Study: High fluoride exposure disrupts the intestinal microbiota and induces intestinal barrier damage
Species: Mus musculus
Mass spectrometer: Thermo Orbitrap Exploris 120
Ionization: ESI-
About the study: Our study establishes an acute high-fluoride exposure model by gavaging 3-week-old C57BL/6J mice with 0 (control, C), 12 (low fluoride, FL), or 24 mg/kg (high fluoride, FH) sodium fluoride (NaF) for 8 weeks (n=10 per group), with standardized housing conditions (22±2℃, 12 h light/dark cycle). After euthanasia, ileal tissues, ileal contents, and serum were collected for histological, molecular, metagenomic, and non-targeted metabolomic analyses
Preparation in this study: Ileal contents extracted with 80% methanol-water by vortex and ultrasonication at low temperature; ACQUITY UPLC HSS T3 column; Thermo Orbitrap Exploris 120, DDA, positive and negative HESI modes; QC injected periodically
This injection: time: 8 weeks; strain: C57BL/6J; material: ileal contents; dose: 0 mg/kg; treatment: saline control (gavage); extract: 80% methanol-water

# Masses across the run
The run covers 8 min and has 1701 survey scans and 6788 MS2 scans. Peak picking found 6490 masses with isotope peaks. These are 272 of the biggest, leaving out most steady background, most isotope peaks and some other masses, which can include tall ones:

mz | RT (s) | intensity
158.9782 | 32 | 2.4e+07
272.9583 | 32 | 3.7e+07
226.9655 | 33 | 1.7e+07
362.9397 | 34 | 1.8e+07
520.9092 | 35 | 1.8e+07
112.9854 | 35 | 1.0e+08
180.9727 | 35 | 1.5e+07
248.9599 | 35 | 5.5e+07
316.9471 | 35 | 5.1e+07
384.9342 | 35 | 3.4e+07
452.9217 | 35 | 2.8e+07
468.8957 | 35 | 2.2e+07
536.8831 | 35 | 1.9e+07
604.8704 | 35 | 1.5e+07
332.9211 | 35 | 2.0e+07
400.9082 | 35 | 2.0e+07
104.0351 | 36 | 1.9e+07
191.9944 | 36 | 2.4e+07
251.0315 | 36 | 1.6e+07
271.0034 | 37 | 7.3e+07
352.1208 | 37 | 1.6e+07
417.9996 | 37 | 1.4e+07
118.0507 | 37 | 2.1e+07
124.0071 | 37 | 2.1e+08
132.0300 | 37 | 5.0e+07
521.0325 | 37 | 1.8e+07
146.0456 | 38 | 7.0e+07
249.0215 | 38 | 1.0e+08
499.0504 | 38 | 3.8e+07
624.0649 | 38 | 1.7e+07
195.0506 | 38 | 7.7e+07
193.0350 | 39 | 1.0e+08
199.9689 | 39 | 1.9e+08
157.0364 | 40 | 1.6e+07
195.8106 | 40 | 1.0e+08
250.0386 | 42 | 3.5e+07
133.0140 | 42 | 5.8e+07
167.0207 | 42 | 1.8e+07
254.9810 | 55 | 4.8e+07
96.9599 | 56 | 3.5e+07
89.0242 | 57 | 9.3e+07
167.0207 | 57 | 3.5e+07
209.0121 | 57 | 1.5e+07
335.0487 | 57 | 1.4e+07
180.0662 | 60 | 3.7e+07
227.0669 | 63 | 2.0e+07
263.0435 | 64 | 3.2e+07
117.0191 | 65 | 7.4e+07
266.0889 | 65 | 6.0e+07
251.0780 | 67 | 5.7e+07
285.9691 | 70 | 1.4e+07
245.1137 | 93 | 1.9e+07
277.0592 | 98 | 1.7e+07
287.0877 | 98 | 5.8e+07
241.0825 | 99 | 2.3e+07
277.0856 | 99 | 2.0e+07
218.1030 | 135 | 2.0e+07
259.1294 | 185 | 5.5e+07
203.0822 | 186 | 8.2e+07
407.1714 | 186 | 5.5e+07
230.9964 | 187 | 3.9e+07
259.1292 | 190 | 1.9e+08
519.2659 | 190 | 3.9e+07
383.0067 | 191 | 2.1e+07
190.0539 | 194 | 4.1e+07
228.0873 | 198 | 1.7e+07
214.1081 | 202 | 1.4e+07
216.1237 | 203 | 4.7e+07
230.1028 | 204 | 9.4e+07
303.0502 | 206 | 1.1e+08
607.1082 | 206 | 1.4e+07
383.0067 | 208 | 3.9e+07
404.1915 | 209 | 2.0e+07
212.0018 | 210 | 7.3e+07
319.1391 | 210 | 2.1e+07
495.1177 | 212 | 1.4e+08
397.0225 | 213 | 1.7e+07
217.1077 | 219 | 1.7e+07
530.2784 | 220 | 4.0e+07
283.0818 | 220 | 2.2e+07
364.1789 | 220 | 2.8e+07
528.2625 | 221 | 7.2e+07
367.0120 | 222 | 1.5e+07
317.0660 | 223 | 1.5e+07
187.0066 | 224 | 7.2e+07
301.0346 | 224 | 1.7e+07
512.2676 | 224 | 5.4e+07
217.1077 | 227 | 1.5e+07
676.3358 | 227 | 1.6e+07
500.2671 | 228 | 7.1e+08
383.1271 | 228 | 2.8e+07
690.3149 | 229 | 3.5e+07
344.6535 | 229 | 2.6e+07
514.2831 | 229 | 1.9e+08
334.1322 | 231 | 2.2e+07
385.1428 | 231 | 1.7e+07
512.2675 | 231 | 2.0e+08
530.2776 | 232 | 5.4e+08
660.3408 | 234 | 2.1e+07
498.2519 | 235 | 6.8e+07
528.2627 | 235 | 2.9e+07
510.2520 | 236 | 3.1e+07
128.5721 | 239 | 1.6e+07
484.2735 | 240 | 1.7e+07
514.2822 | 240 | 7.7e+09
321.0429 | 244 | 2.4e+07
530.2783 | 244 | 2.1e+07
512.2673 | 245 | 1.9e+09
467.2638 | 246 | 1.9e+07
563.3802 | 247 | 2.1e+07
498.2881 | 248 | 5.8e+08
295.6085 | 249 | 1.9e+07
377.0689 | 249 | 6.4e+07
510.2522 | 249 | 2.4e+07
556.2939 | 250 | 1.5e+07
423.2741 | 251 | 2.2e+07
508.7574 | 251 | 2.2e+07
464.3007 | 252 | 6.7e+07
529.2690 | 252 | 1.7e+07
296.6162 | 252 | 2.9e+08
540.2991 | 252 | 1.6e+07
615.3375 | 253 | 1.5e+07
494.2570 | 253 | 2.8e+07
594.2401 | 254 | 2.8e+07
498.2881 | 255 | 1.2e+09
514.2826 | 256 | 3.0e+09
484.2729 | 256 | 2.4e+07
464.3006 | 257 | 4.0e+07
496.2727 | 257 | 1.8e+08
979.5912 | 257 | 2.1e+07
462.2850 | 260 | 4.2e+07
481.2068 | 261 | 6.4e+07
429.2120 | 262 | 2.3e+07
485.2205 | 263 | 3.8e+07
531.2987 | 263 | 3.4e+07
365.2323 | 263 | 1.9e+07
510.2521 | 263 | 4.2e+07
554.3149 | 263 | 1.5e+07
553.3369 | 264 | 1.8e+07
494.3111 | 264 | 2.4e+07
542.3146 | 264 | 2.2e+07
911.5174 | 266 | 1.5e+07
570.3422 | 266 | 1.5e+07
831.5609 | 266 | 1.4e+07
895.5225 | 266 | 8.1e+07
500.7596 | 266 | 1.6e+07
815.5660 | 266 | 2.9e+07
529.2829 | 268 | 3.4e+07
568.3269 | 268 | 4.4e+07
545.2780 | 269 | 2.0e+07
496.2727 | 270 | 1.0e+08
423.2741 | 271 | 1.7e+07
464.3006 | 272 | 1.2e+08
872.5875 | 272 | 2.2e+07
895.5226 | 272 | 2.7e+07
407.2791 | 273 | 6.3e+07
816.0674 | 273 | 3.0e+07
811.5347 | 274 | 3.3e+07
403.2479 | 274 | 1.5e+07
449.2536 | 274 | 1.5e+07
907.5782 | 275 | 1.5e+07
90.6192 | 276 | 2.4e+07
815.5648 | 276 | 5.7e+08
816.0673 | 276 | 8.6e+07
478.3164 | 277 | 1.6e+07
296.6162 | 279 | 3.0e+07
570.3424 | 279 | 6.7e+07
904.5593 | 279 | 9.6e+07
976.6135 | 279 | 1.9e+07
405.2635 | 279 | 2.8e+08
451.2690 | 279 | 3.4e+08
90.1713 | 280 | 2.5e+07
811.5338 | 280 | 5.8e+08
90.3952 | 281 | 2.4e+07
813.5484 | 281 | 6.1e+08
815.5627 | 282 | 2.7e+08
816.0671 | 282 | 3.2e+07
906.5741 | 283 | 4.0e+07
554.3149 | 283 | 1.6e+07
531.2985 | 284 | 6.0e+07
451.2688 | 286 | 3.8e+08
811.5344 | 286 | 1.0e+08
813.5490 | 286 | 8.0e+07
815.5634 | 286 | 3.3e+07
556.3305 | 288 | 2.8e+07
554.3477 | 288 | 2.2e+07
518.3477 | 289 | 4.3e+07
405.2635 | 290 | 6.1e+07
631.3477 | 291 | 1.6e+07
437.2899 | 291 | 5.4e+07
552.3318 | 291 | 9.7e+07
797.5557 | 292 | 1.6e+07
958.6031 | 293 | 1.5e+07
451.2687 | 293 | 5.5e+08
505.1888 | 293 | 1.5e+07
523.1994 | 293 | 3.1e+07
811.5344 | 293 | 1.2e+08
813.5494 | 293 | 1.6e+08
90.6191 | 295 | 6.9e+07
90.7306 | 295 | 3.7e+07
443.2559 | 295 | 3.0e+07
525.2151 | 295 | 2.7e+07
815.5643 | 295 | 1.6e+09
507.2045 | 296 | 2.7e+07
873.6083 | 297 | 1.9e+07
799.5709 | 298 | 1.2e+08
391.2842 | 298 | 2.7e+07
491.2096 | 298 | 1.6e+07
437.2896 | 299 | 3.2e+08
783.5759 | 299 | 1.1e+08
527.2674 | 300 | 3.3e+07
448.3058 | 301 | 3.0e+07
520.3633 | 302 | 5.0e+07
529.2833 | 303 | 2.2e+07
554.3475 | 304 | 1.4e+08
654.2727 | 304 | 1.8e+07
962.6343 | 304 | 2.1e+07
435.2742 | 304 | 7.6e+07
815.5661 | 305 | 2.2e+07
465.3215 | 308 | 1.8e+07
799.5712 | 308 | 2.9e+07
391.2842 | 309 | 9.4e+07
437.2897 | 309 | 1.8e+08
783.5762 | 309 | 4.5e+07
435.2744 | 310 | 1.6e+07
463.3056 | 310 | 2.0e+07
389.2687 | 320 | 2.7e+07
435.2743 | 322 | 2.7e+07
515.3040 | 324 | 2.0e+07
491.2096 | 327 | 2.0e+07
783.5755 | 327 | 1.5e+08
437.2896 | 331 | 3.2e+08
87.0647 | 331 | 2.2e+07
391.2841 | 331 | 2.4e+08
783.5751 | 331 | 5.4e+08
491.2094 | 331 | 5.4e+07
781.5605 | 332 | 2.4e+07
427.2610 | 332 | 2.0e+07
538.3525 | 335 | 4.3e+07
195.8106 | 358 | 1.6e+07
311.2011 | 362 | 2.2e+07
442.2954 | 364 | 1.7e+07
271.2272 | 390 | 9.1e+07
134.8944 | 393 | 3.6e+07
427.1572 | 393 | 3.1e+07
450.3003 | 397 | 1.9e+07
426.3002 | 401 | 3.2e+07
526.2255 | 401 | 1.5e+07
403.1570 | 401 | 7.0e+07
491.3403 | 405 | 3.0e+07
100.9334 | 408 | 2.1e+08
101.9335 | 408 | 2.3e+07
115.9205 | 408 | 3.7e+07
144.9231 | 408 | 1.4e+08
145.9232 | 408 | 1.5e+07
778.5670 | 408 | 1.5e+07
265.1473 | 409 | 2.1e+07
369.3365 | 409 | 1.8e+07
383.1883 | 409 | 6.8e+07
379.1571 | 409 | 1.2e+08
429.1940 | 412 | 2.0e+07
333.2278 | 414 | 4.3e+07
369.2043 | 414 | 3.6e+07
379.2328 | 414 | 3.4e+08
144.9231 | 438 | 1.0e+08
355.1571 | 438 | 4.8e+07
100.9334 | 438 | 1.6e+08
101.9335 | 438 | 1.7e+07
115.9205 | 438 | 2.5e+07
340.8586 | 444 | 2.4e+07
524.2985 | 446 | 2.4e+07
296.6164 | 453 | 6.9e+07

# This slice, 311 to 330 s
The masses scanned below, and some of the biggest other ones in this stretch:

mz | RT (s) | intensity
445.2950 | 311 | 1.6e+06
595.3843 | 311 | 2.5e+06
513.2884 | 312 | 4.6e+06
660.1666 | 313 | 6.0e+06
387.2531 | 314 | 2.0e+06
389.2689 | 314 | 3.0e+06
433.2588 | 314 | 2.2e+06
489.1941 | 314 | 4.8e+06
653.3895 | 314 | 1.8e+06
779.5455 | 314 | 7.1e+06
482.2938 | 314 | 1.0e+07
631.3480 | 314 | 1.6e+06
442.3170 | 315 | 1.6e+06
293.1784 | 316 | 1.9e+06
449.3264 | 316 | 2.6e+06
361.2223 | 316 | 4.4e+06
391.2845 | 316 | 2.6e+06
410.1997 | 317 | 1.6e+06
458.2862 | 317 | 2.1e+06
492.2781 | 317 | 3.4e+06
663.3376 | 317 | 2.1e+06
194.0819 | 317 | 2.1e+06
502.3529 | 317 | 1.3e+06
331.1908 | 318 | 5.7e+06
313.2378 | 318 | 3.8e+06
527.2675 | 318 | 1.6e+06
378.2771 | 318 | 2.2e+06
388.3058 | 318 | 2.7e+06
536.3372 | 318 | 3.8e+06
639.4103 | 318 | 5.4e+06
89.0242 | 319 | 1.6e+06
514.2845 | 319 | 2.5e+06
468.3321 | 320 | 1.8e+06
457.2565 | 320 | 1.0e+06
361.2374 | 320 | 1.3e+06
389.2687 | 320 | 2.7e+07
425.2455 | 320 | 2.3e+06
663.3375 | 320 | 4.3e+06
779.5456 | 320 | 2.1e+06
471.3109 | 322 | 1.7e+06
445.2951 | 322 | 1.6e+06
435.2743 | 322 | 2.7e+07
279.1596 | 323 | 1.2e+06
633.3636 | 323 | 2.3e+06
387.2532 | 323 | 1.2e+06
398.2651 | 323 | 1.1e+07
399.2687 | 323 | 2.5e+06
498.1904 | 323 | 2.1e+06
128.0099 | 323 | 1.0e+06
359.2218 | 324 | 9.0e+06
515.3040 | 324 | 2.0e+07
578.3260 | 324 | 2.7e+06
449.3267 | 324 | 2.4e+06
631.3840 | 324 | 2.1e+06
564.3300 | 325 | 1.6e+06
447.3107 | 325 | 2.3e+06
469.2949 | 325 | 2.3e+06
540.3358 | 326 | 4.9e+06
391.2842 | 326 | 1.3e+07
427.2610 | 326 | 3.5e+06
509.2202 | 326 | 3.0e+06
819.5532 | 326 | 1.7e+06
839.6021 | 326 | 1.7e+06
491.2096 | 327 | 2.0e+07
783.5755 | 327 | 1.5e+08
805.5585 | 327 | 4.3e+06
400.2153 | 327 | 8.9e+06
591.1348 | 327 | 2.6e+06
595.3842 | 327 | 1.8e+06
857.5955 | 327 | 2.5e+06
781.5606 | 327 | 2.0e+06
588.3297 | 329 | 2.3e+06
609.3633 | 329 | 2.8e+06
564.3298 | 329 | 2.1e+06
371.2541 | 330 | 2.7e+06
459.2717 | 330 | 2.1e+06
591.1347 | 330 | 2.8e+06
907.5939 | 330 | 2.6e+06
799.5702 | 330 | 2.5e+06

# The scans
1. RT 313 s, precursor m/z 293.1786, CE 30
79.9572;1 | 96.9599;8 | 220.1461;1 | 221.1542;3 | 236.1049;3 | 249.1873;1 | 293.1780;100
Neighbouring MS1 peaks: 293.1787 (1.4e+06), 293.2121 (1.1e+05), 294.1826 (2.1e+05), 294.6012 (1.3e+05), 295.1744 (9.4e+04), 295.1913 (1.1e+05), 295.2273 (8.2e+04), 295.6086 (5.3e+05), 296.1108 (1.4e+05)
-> Tentatively Myristyl sulfate, CCCCCCCCCCCCCCOS(=O)(=O)O or a related isomer (C14H30O4S, [M-H]-). Confidence 0.51. Class: Organic sulfuric acids and derivatives.
Peak assignments:
m/z 96.9599 HO4S-
m/z 221.1542 C14H21O2-
m/z 293.1780 C14H29O4S- (precursor)

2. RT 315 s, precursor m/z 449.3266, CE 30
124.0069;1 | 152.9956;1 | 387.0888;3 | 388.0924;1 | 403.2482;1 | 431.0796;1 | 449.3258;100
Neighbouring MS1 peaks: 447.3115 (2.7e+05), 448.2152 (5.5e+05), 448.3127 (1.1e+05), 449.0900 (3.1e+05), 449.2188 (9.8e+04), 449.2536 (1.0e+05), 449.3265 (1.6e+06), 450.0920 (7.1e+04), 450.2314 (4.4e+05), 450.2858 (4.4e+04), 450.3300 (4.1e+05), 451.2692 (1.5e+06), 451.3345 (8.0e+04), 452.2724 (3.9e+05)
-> Composition C27H45O5-; not identified further. A better scan would help confirm this.

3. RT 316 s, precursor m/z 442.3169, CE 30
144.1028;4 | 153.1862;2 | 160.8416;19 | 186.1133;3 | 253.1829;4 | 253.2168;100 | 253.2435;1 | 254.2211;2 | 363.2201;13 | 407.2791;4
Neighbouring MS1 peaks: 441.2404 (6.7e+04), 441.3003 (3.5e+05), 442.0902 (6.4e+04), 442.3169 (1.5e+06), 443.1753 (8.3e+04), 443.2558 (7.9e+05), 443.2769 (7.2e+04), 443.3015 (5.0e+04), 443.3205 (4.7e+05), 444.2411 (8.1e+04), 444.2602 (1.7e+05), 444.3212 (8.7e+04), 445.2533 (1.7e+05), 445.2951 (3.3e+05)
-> Candidate ion formulas, none certain: C24H44NO6- 0.74. Assuming C24H44NO6-: assigned product ions: 253.2168 C16H29O2-, 144.1028 C7H14NO2-.

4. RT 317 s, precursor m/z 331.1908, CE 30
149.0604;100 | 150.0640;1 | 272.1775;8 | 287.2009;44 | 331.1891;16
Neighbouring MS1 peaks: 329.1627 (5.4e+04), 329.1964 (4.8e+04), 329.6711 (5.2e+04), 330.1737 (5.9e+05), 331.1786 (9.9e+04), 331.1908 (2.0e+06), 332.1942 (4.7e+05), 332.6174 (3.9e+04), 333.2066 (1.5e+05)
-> Ion C20H27O4-, likely [M-H]- of C20H28O4; structure open. Confidence 1.00.
Peak assignments:
m/z 149.0604 C9H9O2-
m/z 287.2009 C19H27O2-
m/z 331.1891 C20H27O4- (precursor)
Structure candidates for C20H28O4 [M-H]-, most likely first:
0.39 7'-carboxy-gamma-tocotrienol, CC(=CCCC1(C)CCc2cc(O)c(C)c(C)c2O1)CCC(=O)O
0.20 CCOC(=O)C(C)=CCCC1(C)CCc2cc(O)c(C)c(C)c2O1
0.04 CC(C)=CCc1c(O)c(C)c(C)c2c1CCC(C)(CCC(=O)O)O2
0.37 not listed

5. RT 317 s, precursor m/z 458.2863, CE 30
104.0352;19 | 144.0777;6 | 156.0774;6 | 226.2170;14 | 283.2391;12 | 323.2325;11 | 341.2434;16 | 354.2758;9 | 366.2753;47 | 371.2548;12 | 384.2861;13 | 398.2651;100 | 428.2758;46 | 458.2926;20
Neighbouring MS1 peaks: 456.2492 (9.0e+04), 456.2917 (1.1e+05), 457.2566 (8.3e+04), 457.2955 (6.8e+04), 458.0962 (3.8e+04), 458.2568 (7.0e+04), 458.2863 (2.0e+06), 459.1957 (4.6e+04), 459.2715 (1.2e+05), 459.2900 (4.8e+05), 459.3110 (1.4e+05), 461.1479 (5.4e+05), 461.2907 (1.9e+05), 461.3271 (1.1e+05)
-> Composition C22H40N3O7-; not identified further. Confidence 1.00. Class: Polypeptides.
Peak assignments:
m/z 104.0352 C3H6NO3-
m/z 144.0777 C5H10N3O2-
m/z 156.0774 C6H10N3O2-
m/z 226.2170 C14H28NO-
m/z 283.2391 C16H31N2O2-
m/z 323.2325 C18H31N2O3-
m/z 341.2434 C18H33N2O4-
m/z 354.2758 C19H36N3O3-
m/z 366.2753 C20H36N3O3-
m/z 371.2548 C19H35N2O5-
m/z 384.2861 C20H38N3O4-
m/z 398.2651 C20H36N3O5-
m/z 428.2758 C21H38N3O6-

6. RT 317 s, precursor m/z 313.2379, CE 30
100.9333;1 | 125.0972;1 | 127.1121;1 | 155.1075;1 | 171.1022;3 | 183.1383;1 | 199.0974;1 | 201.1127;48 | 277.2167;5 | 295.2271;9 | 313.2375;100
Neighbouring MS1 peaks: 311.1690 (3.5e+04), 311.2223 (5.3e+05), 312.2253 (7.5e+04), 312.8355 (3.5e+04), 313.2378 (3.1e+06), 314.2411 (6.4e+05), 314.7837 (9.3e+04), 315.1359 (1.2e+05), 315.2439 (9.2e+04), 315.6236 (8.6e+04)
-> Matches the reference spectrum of FA 18:1;O2: C18H34O4, ion [M-H]-. Class: fatty acid.
Peak assignments:
m/z 125.0972 C8H13O-
m/z 127.1121 C8H15O-
m/z 155.1075 C9H15O2-
m/z 171.1022 C9H15O3-
m/z 199.0974 C10H15O4-
m/z 201.1127 C10H17O4-
m/z 277.2167 C18H29O2-
m/z 295.2271 C18H31O3-
m/z 313.2375 C18H33O4- (precursor)

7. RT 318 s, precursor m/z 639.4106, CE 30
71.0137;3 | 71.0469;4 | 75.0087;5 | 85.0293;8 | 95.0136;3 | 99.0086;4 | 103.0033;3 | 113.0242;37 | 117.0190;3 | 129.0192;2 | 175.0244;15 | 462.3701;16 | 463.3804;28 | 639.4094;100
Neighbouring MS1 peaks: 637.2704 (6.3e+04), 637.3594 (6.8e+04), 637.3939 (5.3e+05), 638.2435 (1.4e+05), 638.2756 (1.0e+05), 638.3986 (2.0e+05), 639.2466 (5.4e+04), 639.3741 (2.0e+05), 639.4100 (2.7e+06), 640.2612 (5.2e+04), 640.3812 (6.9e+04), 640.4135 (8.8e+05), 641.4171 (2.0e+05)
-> Composition C35H59O10-; not identified further. Confidence 0.98.
Peak assignments:
m/z 71.0137 C3H3O2-
m/z 75.0087 C2H3O3-
m/z 85.0293 C4H5O2-
m/z 95.0136 C5H3O2-
m/z 99.0086 C4H3O3-
m/z 103.0033 C3H3O4-
m/z 113.0242 C5H5O3-
m/z 117.0190 C4H5O4-
m/z 129.0192 C5H5O4-
m/z 175.0244 C6H7O6-
m/z 462.3701 C29H50O4-•
m/z 639.4094 C35H59O10- (precursor)

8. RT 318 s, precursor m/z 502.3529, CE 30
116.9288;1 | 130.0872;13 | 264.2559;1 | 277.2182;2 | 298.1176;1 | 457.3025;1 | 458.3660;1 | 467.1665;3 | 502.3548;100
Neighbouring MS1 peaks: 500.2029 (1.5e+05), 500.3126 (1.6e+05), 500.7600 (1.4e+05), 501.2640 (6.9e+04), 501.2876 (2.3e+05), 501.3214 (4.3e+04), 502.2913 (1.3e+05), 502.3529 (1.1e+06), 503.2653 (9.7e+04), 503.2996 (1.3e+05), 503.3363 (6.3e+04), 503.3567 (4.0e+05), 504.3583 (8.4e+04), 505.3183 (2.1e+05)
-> Tentative composition C30H48NO5-. Confidence 0.51. Class: Steroids and steroid derivatives.
Peak assignments:
m/z 130.0872 C6H12NO2-
m/z 502.3548 C30H48NO5- (precursor)
Structure candidates for C30H49NO5 [M-H]-, most likely first:
0.05 CC(C)CC(NC(=O)CCC(C)C1CCC2C3CCC4CC(=O)CCC4(C)C3CC(O)C12C)C(=O)O (in silico)
0.05 7-oxoisoleucinolithocholic acid, CCC(C)C(NC(=O)CCC(C)C1CCC2C3C(=O)CC4CC(O)CCC4(C)C3CCC12C)C(=O)O
0.03 7-oxoleucinolithocholic acid, CC(C)CC(NC(=O)CCC(C)C1CCC2C3C(=O)CC4CC(O)CCC4(C)C3CCC12C)C(=O)O
0.87 not listed

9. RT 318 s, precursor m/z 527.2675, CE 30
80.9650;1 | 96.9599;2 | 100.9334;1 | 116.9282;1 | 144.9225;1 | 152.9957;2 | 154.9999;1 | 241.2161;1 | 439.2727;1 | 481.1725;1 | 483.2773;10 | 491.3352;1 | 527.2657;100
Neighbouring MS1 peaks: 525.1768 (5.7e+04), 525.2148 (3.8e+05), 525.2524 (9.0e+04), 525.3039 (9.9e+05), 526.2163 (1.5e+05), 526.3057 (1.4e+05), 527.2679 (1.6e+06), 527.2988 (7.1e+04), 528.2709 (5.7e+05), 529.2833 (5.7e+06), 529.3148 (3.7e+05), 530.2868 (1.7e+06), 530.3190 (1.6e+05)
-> Losses from the precursor: CO2 to 483.2773. Candidate ion formulas, none certain: C27H43O8S- 0.14.

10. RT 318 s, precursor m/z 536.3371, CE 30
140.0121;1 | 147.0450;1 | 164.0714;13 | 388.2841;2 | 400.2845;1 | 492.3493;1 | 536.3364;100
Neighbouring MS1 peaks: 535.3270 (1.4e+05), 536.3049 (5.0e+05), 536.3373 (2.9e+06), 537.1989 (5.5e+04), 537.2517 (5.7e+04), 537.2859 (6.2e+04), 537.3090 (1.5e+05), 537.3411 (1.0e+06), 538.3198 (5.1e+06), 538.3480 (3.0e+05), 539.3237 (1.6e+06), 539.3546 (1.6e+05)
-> Ion C33H46NO5-, likely [M-H]- of C33H47NO5; structure open. Confidence 0.99. Class: Steroids and steroid derivatives.
Peak assignments:
m/z 147.0450 C9H7O2-
m/z 164.0714 C9H10NO2-
m/z 388.2841 C24H38NO3-
m/z 400.2845 C25H38NO3-
m/z 536.3364 C33H46NO5- (precursor)

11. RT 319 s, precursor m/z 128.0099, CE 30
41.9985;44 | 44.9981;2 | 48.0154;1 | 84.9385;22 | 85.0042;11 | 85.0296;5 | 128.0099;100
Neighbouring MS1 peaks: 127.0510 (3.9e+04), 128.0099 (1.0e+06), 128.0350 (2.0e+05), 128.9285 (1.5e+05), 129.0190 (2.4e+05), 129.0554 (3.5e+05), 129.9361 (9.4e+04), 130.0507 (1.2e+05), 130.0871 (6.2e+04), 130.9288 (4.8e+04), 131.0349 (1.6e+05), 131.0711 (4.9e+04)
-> Composition C3H2N3O3-; not identified further. Confidence 1.00.
Peak assignments:
m/z 41.9985 CNO-
m/z 44.9981 CHO2-
m/z 85.0042 C2HN2O2-
m/z 128.0099 C3H2N3O3- (precursor)

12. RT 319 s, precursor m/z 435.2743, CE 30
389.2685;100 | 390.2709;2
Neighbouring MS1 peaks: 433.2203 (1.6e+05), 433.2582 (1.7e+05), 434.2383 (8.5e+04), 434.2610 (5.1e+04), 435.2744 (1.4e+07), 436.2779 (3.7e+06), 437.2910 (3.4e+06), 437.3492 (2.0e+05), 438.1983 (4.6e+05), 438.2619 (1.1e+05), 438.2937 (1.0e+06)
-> Composition C25H39O6-; not identified further. Confidence 1.00. Class: Steroids and steroid derivatives.
Peak assignments:
m/z 389.2685 C24H37O4-

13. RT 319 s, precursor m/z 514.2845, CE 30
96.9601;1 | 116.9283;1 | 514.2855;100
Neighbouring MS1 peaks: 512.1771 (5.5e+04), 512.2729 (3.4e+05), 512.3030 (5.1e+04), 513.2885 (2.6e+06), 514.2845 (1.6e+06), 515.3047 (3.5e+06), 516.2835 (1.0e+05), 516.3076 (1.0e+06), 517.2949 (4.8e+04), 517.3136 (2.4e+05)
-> Tentative composition C26H44NO7S-. Possibly formed in the source. Confidence 0.83.
Peak assignments:
m/z 96.9601 HO4S-
m/z 514.2855 C26H44NO7S- (precursor)

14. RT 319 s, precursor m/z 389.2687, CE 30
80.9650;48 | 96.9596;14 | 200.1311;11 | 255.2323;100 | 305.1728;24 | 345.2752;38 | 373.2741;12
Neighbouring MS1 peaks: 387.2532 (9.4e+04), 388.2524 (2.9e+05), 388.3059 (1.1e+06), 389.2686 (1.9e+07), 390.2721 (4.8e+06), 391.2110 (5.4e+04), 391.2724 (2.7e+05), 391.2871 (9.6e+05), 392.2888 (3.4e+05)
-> Tentative composition C24H37O4-.

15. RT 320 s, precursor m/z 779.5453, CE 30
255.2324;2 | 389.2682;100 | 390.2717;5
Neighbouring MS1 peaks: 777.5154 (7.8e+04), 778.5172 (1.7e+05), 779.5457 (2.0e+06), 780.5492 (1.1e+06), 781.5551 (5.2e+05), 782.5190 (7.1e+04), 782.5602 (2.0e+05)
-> Comes out with scan 14, and the two masses fit one molecule, C24H38O4, as [M-H]- there and [2M-H]- here. The ion is then C48H75O8-.
Peak assignments:
m/z 389.2682 C24H37O4-

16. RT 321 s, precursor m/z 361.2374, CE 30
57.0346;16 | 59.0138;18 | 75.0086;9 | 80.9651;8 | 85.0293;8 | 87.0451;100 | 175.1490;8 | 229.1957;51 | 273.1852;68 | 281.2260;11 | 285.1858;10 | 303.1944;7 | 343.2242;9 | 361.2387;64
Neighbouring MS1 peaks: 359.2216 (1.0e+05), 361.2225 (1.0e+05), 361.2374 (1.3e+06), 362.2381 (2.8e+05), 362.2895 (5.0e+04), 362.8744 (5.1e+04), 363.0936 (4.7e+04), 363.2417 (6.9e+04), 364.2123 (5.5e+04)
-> Lipid FA 22:5;O2 (C22H34O4, [M-H]-), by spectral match. Class: fatty acid.
Peak assignments:
m/z 57.0346 C3H5O-
m/z 59.0138 C2H3O2-
m/z 85.0293 C4H5O2-
m/z 87.0451 C4H7O2-
m/z 175.1490 C13H19-
m/z 229.1957 C17H25-
m/z 273.1852 C18H25O2-
m/z 281.2260 C21H29-
m/z 285.1858 C19H25O2-
m/z 361.2387 C22H33O4- (precursor)

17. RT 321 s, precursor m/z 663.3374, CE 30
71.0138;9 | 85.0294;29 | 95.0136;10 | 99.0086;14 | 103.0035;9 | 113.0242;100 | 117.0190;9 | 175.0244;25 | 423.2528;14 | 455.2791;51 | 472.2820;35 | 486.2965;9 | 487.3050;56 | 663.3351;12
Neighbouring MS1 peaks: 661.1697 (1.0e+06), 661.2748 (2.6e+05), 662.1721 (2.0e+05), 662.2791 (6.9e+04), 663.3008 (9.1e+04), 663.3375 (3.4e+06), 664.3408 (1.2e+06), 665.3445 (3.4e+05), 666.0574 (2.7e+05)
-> Composition C35H51O12-; not identified further. Confidence 0.98.
Peak assignments:
m/z 71.0138 C3H3O2-
m/z 85.0294 C4H5O2-
m/z 95.0136 C5H3O2-
m/z 99.0086 C4H3O3-
m/z 103.0035 C3H3O4-
m/z 113.0242 C5H5O3-
m/z 117.0190 C4H5O4-
m/z 175.0244 C6H7O6-
m/z 423.2528 C27H35O4-
m/z 455.2791 C28H39O5-
m/z 472.2820 C28H40O6-•
m/z 487.3050 C29H43O6-
m/z 663.3351 C35H51O12- (precursor)

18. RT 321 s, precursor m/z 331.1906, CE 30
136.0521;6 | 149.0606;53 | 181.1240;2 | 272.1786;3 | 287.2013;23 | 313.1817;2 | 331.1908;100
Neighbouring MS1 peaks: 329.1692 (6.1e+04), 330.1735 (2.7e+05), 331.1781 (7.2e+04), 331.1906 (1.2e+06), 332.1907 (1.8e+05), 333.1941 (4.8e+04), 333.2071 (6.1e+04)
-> Ion C20H27O4-, likely [M-H]- of C20H28O4; structure open. Confidence 0.99.
Peak assignments:
m/z 136.0521 C8H8O2-•
m/z 149.0606 C9H9O2-
m/z 181.1240 C11H17O2-
m/z 287.2013 C19H27O2-
m/z 331.1908 C20H27O4- (precursor)
Structure candidates for C20H28O4 [M-H]-, most likely first:
0.39 7'-carboxy-gamma-tocotrienol, CC(=CCCC1(C)CCc2cc(O)c(C)c(C)c2O1)CCC(=O)O
0.20 CCOC(=O)C(C)=CCCC1(C)CCc2cc(O)c(C)c(C)c2O1
0.04 CC(C)=CCc1c(O)c(C)c(C)c2c1CCC(C)(CCC(=O)O)O2
0.37 not listed

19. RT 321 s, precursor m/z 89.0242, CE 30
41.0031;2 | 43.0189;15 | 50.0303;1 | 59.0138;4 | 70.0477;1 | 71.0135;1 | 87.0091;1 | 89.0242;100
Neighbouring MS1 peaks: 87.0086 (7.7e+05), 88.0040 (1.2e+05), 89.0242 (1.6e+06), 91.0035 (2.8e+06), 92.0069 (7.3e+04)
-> Composition C3H5O3-; not identified further. Confidence 1.00.
Peak assignments:
m/z 41.0031 C2HO-
m/z 43.0189 C2H3O-
m/z 59.0138 C2H3O2-
m/z 71.0135 C3H3O2-
m/z 89.0242 C3H5O3- (precursor)

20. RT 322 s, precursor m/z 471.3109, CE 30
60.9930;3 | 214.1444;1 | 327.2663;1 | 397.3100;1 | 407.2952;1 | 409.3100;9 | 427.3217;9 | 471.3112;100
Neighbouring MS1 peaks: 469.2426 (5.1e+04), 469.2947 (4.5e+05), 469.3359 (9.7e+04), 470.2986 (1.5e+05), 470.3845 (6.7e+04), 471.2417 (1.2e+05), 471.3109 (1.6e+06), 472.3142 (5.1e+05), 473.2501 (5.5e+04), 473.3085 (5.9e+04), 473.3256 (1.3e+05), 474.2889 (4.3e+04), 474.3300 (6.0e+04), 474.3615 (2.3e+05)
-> Composition C29H43O5-; not identified further. Confidence 1.00.
Peak assignments:
m/z 60.9930 CHO3-
m/z 397.3100 C27H41O2-
m/z 407.2952 C28H39O2-
m/z 409.3100 C28H41O2-
m/z 427.3217 C28H43O3-
m/z 471.3112 C29H43O5- (precursor)

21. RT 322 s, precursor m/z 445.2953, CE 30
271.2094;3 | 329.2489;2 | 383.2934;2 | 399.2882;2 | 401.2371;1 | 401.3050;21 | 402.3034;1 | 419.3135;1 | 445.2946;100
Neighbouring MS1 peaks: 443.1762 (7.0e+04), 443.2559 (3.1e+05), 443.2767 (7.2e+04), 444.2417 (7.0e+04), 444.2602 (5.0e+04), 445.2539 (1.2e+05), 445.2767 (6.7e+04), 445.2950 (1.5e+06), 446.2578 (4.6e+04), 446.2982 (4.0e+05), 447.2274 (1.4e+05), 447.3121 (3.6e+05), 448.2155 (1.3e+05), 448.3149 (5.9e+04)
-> Composition C27H41O5-; not identified further. Confidence 1.00.
Peak assignments:
m/z 329.2489 C22H33O2-
m/z 401.3050 C26H41O3-
m/z 445.2946 C27H41O5- (precursor)

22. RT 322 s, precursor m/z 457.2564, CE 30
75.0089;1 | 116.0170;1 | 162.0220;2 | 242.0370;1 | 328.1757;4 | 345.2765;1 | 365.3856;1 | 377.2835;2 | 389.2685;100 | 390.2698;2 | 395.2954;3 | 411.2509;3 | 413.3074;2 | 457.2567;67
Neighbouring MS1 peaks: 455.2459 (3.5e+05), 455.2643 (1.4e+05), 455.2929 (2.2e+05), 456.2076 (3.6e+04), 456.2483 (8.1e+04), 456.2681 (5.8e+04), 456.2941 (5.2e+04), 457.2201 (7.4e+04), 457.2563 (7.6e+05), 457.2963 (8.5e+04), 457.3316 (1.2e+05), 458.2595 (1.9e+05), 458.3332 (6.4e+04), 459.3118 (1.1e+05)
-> Appears at about the same time as scan 14, and the two masses fit one molecule, C24H38O4, as [M-H]- there and [M-H+HCOONa]- here. So this ion is probably C25H38NaO6-.
Peak assignments:
m/z 389.2685 C24H37O4-
m/z 457.2567 C25H38NaO6- (precursor)

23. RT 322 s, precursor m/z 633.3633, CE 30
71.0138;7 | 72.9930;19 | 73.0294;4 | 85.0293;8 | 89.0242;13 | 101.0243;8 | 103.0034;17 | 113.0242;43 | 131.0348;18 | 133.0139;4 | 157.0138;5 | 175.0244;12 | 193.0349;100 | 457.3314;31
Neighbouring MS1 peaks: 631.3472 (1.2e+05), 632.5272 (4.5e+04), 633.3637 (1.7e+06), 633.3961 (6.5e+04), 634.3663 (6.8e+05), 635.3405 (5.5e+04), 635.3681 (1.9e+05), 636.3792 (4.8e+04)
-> Ion C35H53O10-, likely [M-H]- of C35H54O10; structure open. Confidence 0.89.
Peak assignments:
m/z 71.0138 C3H3O2-
m/z 72.9930 C2HO3-
m/z 73.0294 C3H5O2-
m/z 85.0293 C4H5O2-
m/z 89.0242 C3H5O3-
m/z 101.0243 C4H5O3-
m/z 103.0034 C3H3O4-
m/z 113.0242 C5H5O3-
m/z 131.0348 C5H7O4-
m/z 157.0138 C6H5O5-
m/z 175.0244 C6H7O6-
m/z 193.0349 C6H9O7-
m/z 457.3314 C29H45O4-

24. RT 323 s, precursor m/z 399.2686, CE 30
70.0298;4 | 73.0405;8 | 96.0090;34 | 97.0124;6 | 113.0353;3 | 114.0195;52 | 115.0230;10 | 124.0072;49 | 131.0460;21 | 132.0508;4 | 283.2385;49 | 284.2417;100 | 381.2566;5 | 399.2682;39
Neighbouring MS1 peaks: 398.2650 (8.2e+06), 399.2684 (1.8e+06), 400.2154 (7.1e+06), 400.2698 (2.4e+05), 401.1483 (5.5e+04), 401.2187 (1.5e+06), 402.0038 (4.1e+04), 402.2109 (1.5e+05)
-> Composition C20H36N3O5-; not identified further. What was isolated is the M+1 isotope of that ion.

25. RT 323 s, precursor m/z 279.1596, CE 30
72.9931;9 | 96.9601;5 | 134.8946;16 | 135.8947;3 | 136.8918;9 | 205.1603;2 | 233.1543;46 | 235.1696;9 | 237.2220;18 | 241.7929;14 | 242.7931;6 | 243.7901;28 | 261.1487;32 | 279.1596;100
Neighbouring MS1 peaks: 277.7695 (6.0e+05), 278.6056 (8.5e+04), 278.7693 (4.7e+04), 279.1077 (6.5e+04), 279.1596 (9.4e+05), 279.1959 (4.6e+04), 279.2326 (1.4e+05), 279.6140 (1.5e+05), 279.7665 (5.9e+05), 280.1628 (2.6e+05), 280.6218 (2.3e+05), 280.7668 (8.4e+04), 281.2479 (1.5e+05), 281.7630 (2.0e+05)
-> Composition C16H23O4-; not identified further. Confidence 1.00.
Peak assignments:
m/z 72.9931 C2HO3-
m/z 205.1603 C14H21O-
m/z 233.1543 C15H21O2-
m/z 235.1696 C15H23O2-
m/z 261.1487 C16H21O3-
m/z 279.1596 C16H23O4- (precursor)

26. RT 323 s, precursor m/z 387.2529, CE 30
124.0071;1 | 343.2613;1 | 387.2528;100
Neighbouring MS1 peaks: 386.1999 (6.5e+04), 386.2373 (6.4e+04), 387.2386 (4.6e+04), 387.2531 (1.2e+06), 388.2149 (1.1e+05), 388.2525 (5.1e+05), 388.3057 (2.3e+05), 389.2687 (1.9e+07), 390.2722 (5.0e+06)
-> Tentative composition C24H35O4-. A better scan would help confirm this.

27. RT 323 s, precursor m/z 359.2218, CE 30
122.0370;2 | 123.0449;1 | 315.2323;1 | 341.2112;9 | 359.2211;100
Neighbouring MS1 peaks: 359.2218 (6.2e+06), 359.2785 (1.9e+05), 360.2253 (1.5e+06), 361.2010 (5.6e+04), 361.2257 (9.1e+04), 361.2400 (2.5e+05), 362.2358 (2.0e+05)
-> Ion C22H31O4-, likely [M-H]- of C22H32O4; structure open. Confidence 0.99.
Peak assignments:
m/z 122.0370 C7H6O2-•
m/z 123.0449 C7H7O2-
m/z 315.2323 C21H31O2-
m/z 341.2112 C22H29O3-
m/z 359.2211 C22H31O4- (precursor)

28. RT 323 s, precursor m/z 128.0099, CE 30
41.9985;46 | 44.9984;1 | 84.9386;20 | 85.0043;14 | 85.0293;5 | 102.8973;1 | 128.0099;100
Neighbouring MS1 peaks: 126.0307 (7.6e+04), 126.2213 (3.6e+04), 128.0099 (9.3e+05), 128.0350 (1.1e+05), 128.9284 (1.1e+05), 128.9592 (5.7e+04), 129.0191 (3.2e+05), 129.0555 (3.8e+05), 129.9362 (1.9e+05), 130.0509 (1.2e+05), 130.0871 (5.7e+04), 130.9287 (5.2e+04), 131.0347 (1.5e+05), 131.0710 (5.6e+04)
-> Composition C3H2N3O3-; not identified further. Confidence 1.00.
Peak assignments:
m/z 41.9985 CNO-
m/z 85.0043 C2HN2O2-
m/z 128.0099 C3H2N3O3- (precursor)

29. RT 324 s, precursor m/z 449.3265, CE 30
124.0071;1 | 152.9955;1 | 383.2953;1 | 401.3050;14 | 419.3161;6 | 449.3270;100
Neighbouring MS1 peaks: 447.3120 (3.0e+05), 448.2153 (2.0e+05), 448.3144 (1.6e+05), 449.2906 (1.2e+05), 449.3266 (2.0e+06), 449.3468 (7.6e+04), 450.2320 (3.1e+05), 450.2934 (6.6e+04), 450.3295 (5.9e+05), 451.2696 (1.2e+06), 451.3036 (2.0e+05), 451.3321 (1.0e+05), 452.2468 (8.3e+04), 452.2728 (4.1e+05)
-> Composition C27H45O5-; not identified further. Confidence 1.00. Class: Steroids and steroid derivatives.
Peak assignments:
m/z 383.2953 C26H39O2-
m/z 401.3050 C26H41O3-
m/z 419.3161 C26H43O4-
m/z 449.3270 C27H45O5- (precursor)

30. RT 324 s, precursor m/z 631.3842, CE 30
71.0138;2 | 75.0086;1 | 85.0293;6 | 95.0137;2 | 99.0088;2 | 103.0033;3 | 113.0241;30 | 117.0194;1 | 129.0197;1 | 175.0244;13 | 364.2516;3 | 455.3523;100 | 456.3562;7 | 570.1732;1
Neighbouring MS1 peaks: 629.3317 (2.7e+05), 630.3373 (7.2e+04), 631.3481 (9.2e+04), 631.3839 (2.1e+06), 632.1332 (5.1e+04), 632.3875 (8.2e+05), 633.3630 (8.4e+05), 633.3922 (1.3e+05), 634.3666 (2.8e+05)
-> Ion C36H55O9-, likely [M-H]- of C36H56O9; structure open. Confidence 0.98.
Peak assignments:
m/z 85.0293 C4H5O2-
m/z 113.0241 C5H5O3-
m/z 175.0244 C6H7O6-
m/z 455.3523 C30H47O3-

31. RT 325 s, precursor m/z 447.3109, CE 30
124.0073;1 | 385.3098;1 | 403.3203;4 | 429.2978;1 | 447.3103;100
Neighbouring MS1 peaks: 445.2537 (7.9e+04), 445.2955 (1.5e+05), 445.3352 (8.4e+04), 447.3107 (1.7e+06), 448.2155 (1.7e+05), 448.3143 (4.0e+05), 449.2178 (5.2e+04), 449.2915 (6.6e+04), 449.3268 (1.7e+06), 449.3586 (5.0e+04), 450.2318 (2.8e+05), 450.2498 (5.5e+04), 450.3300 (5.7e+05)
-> Composition C27H43O5-; not identified further. Confidence 0.95.
Peak assignments:
m/z 385.3098 C26H41O2-
m/z 403.3203 C26H43O3-
m/z 447.3103 C27H43O5- (precursor)

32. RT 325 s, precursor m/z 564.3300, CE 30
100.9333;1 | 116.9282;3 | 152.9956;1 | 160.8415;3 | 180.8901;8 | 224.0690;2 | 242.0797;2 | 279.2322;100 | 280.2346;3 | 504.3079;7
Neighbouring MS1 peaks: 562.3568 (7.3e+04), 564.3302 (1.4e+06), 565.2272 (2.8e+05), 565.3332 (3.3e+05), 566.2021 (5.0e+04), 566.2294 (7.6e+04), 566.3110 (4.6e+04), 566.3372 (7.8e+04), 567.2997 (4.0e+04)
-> lysophosphatidylcholine; LPC 18:2; C26H50NO7P; [M+HCOO]-.
Peak assignments:
m/z 279.2322 C18H31O2-
m/z 504.3079 C25H47NO7P-

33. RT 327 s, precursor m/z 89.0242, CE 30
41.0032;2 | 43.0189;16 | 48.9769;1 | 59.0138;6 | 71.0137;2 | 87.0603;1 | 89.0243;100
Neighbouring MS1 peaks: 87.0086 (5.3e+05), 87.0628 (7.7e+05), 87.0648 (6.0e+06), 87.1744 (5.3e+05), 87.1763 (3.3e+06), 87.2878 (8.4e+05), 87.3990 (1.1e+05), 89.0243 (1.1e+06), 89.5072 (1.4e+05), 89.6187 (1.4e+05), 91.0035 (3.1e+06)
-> Composition C3H5O3-; not identified further. Confidence 1.00.
Peak assignments:
m/z 41.0032 C2HO-
m/z 43.0189 C2H3O-
m/z 59.0138 C2H3O2-
m/z 71.0137 C3H3O2-
m/z 89.0243 C3H5O3- (precursor)

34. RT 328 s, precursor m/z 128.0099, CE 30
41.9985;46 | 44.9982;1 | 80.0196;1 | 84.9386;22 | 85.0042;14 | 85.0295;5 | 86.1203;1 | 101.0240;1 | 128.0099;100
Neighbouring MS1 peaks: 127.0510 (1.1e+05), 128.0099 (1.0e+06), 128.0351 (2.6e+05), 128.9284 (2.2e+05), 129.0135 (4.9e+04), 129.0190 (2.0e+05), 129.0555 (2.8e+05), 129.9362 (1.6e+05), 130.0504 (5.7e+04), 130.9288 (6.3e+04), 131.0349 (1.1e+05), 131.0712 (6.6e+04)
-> Composition C3H2N3O3-; not identified further. Confidence 1.00.
Peak assignments:
m/z 41.9985 CNO-
m/z 85.0042 C2HN2O2-
m/z 128.0099 C3H2N3O3- (precursor)

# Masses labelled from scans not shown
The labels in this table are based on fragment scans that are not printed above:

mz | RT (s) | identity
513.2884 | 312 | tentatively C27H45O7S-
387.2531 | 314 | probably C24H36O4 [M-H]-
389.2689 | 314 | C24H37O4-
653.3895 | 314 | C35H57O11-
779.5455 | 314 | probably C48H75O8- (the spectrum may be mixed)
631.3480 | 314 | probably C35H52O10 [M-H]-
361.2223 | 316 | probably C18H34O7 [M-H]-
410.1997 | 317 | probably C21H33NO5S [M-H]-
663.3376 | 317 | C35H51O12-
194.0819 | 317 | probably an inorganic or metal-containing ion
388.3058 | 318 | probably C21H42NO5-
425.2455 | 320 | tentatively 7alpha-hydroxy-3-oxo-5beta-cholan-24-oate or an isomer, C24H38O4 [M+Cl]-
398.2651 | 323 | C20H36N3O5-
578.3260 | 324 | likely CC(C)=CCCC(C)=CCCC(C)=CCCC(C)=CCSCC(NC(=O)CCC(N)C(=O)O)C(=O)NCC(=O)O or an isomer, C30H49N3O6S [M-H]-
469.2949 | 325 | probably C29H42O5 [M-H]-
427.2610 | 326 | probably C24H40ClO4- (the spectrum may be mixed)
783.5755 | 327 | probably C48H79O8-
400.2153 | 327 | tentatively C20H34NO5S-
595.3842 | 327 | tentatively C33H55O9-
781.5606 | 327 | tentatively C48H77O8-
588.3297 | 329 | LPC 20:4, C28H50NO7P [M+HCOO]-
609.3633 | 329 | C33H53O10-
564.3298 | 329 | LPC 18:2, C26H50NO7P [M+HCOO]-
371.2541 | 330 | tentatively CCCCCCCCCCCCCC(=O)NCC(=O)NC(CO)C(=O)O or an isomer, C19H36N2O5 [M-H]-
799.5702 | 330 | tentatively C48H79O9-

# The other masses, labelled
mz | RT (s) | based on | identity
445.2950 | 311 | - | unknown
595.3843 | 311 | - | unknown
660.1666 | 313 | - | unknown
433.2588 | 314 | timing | probably [M+HCOO]- of the molecule that gives 387.2531 (C24H36O4)
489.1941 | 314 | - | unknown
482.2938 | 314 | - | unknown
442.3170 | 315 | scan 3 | unknown
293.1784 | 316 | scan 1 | tentatively Myristyl sulfate or an isomer, C14H30O4S [M-H]-, usually a lab contaminant
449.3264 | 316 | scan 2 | probably C27H45O5-
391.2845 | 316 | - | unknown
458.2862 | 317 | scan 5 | C22H40N3O7-
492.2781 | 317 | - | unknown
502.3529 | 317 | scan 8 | tentatively C30H48NO5-
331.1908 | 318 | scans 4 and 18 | probably C20H28O4 [M-H]-
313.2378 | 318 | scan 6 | putatively FA 18:1;O2, C18H34O4 [M-H]-
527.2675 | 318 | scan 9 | unknown
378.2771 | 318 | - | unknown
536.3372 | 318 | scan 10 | probably C33H47NO5 [M-H]-
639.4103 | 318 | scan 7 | C35H59O10-
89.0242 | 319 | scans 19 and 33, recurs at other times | C3H5O3- (perhaps background, or a peak's tail)
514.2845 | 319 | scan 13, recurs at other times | tentatively C26H44NO7S- (perhaps background, or a peak's tail)
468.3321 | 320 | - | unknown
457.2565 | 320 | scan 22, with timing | probably [M-H+HCOONa]- of the molecule that gives 425.2455 (tentatively 7alpha-hydroxy-3-oxo-5beta-cholan-24-oate or an isomer)
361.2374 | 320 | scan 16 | putatively FA 22:5;O2, C22H34O4 [M-H]-
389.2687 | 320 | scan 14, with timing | probably [M-H]- of the molecule that gives 425.2455 (tentatively 7alpha-hydroxy-3-oxo-5beta-cholan-24-oate or an isomer)
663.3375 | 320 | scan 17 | C35H51O12-
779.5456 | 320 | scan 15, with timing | probably [2M-H]- of the molecule that gives 425.2455 (tentatively 7alpha-hydroxy-3-oxo-5beta-cholan-24-oate or an isomer)
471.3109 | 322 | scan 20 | C29H43O5-
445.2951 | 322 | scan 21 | C27H41O5-
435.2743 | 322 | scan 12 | C25H39O6-
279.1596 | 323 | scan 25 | C16H23O4-
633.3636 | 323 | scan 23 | probably C35H54O10 [M-H]-
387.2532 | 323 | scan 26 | tentatively C24H35O4-
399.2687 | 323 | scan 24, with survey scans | probably an isotope peak of 398.2651
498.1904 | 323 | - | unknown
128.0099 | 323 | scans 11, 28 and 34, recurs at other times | C3H2N3O3- (perhaps background, or a peak's tail)
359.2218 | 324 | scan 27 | probably C22H32O4 [M-H]-
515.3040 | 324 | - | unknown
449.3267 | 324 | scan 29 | C27H45O5-
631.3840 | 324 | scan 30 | probably C36H56O9 [M-H]-
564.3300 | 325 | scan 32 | LPC 18:2, C26H50NO7P [M+HCOO]-
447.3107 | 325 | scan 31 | C27H43O5-
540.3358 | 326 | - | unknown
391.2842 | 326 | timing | probably [M-H]- of the molecule that gives 427.2610 (C24H40O4)
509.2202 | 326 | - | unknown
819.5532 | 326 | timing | probably [M+Cl]- of the molecule that gives 783.5755 (C48H80O8)
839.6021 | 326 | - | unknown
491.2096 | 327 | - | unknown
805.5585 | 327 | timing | probably [M+Na-2H]- of the molecule that gives 783.5755 (C48H80O8)
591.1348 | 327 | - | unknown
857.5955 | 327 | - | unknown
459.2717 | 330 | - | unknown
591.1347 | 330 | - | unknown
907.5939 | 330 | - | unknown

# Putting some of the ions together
- At 314 s, 2 masses probably come from one molecule, C24H36O4: 387.2531 [M-H]- and 433.2588 [M+HCOO]-.
- At 320 s, 4 masses probably come from one molecule, tentatively 7alpha-hydroxy-3-oxo-5beta-cholan-24-oate or an isomer (C24H38O4): 425.2455 [M+Cl]-, 389.2687 [M-H]-, 457.2565 [M-H+HCOONa]- and 779.5456 [2M-H]-.
- At 326 s, 2 masses probably come from one molecule, C24H40O4: 427.2610 [M+Cl]- and 391.2842 [M-H]-.
- At 327 s, 3 masses probably come from one molecule, C48H80O8: 783.5755 [M-H]-, 819.5532 [M+Cl]- and 805.5585 [M+Na-2H]-.